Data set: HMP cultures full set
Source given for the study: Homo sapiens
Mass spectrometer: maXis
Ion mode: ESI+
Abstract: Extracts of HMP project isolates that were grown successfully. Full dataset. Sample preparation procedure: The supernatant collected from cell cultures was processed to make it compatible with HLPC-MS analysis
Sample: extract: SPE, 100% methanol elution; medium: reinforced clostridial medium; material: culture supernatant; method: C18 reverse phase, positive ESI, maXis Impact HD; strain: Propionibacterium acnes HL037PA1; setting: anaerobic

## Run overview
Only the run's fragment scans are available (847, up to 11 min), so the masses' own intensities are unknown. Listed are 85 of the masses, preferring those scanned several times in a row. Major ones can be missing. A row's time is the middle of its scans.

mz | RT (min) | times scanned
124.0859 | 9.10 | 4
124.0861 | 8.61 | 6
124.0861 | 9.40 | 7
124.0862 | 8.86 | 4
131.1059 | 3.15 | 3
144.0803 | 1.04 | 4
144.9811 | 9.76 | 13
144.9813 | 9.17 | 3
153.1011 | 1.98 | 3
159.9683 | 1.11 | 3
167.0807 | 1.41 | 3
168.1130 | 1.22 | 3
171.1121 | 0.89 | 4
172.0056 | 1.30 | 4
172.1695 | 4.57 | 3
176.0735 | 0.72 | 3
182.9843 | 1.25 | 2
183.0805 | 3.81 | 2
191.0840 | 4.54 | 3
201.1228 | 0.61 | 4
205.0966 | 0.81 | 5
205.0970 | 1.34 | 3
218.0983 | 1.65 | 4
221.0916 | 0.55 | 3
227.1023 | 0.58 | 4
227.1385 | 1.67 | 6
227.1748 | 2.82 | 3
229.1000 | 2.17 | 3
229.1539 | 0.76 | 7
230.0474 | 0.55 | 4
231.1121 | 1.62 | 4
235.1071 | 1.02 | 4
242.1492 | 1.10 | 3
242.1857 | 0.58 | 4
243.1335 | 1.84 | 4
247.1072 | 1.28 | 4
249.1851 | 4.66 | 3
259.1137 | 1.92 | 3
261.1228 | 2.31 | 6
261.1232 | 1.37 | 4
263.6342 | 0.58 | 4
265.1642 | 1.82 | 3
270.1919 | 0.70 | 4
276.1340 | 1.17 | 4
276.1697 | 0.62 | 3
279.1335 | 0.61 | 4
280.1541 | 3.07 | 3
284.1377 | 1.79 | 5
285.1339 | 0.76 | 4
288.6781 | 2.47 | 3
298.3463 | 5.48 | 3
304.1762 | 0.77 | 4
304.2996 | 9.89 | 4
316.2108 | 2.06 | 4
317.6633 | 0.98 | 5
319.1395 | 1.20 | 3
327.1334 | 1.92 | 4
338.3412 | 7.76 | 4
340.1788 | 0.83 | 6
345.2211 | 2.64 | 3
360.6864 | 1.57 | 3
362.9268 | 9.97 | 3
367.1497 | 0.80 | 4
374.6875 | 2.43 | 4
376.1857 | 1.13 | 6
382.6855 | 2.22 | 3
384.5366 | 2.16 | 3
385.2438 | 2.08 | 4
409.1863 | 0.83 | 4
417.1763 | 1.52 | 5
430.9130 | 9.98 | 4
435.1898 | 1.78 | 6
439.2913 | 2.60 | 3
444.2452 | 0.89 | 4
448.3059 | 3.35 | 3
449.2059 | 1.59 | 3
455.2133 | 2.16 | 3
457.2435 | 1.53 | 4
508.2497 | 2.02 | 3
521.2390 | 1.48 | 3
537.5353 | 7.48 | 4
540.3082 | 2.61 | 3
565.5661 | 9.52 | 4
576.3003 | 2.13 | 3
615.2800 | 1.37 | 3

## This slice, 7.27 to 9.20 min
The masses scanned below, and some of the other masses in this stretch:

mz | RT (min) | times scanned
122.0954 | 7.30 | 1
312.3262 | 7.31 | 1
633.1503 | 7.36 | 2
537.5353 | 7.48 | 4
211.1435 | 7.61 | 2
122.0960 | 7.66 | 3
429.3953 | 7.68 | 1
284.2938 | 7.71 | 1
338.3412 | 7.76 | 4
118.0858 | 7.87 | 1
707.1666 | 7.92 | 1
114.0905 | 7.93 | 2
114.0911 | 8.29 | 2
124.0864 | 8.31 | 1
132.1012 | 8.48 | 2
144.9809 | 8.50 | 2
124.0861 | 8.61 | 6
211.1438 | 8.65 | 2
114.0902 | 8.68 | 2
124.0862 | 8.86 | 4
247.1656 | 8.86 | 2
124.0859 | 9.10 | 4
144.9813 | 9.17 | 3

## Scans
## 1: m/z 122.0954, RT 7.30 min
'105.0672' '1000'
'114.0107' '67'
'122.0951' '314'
Tentative composition C8H12N+. A better scan would help confirm this.

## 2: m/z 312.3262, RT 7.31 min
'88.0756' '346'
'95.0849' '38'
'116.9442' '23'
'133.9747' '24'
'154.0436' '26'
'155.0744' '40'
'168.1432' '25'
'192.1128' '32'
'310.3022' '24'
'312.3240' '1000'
Tentative composition C20H42NO+. Confidence 0.89.
Peaks: m/z 88.0756 C4H10NO+ | m/z 95.0849 C7H11+ | m/z 312.3240 C20H42NO+ (precursor)

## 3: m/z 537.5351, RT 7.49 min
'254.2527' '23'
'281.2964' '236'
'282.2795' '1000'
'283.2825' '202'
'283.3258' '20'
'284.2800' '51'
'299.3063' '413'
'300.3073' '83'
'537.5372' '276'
Tentatively N-[2-(hexadecanoylamino)ethyl]hexadecanamide, CCCCCCCCCCCCCCCC(=O)NCCNC(=O)CCCCCCCCCCCCCCC or a related isomer (C34H68N2O2, [M+H]+). Confidence 0.67. Likely class: Fatty Acyls.
Peaks: m/z 281.2964 C18H37N2+ | m/z 282.2795 C18H36NO+ | m/z 299.3063 C18H39N2O+ | m/z 537.5372 C34H69N2O2+ (precursor)

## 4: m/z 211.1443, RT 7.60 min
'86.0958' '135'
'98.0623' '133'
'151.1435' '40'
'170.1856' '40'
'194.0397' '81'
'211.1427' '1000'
Ion C11H19N2O2+, likely [M+H]+ of C11H18N2O2; structure open.

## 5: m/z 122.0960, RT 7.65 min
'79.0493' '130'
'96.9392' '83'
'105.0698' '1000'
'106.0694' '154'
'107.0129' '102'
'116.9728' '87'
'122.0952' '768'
The ion is C8H12N+. Confidence 0.97. Likely class: Benzene and substituted derivatives. A better scan would help confirm this.
Peaks: m/z 105.0698 C8H9+ (NH3 lost) | m/z 122.0952 C8H12N+ (precursor)

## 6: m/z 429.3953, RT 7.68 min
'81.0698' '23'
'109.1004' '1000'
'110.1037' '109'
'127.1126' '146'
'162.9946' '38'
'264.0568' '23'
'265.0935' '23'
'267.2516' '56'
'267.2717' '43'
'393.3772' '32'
Tentative composition C26H53O4+. This ion alone may not settle the call. Confidence 0.86.
Peaks: m/z 109.1004 C8H13+ | m/z 127.1126 C8H15O+

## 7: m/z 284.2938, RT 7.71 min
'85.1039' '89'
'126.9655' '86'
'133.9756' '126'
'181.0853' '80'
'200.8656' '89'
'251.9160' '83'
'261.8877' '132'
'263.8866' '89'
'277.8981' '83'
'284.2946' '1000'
Tentative composition C18H38NO+.

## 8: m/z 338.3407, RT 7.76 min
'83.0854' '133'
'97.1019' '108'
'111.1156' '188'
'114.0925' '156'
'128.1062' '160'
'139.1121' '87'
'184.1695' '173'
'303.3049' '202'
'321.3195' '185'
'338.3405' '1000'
Ion C22H44NO+, likely [M+H]+ of C22H43NO; structure open. Confidence 0.76.
Peaks: m/z 83.0854 C6H11+ | m/z 97.1019 C7H13+ | m/z 111.1156 C8H15+ | m/z 128.1062 C7H14NO+ | m/z 139.1121 C9H15O+ (C13H29N lost) | m/z 184.1695 C11H22NO+ (C11H22 lost) | m/z 303.3049 C22H39+ (H2O + NH3 lost) | m/z 338.3405 C22H44NO+ (precursor)

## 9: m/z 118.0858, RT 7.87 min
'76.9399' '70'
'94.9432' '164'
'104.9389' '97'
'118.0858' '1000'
Tentative composition C5H12NO2+.

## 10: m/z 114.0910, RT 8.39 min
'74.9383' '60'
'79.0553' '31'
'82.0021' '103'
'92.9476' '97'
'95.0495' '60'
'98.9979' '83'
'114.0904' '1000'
The ion is C6H12NO+.

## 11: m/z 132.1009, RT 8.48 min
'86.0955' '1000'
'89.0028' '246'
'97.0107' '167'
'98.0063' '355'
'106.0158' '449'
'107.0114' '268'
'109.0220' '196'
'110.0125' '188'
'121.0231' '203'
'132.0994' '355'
Tentative composition C6H14NO2+. A better scan would help confirm this. Much of the strong signal is not assigned to this ion.

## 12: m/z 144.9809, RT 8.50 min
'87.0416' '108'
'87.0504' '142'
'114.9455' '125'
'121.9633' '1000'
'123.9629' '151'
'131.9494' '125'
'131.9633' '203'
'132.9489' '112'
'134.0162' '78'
Tentative composition C2H7ClO3P+. A better scan would help confirm this. Much of the strong signal is not assigned to this ion.

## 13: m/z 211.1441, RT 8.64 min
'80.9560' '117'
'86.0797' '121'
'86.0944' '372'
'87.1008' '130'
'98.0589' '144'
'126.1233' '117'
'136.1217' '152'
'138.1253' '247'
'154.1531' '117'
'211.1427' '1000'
The ion is C11H19N2O2+. Much of the strong signal is not assigned to this ion.

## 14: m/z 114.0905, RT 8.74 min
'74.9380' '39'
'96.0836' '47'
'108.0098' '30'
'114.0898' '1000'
The ion is C6H12NO+. A better scan would help confirm this.

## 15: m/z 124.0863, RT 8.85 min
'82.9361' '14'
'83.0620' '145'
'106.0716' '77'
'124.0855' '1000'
Tentative composition C6H10N3+.

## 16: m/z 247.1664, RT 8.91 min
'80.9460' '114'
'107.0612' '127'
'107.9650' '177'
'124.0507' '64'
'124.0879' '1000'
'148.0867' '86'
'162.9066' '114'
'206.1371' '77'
Tentative composition C12H19N6+. A better scan would help confirm this.

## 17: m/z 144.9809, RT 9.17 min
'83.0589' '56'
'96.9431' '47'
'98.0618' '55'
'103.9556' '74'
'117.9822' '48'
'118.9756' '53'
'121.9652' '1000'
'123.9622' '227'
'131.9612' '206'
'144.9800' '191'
Likely inorganic or metal-containing ion. Confidence 0.80.

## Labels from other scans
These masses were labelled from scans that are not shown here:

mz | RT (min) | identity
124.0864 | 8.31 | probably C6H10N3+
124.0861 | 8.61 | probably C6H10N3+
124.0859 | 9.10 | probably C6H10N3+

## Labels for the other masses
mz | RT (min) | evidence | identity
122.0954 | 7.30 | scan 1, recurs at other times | tentatively C8H12N+ (perhaps background, or a peak's tail)
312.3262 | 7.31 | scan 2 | tentatively C20H42NO+
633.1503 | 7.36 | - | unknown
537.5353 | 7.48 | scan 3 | tentatively N-[2-(hexadecanoylamino)ethyl]hexadecanamide or an isomer, C34H68N2O2 [M+H]+, usually a lab contaminant
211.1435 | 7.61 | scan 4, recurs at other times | probably C11H18N2O2 [M+H]+ (perhaps background, or a peak's tail)
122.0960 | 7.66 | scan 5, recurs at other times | probably C8H12N+ (perhaps background, or a peak's tail)
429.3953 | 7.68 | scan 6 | tentatively C26H53O4+
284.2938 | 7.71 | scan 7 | tentatively C18H38NO+
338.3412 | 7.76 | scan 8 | probably C22H43NO [M+H]+
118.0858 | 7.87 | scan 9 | tentatively C5H12NO2+
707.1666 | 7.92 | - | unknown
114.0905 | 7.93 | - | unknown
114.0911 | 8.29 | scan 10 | probably C6H12NO+
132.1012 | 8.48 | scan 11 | tentatively C6H14NO2+ (the spectrum may be mixed)
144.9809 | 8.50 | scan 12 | tentatively C2H7ClO3P+ (the spectrum may be mixed)
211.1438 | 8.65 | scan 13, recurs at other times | probably C11H19N2O2+ (the spectrum may be mixed) (perhaps background, or a peak's tail)
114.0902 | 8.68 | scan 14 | probably C6H12NO+
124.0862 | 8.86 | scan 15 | tentatively C6H10N3+
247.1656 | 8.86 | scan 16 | tentatively C12H19N6+
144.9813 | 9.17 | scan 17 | probably an inorganic or metal-containing ion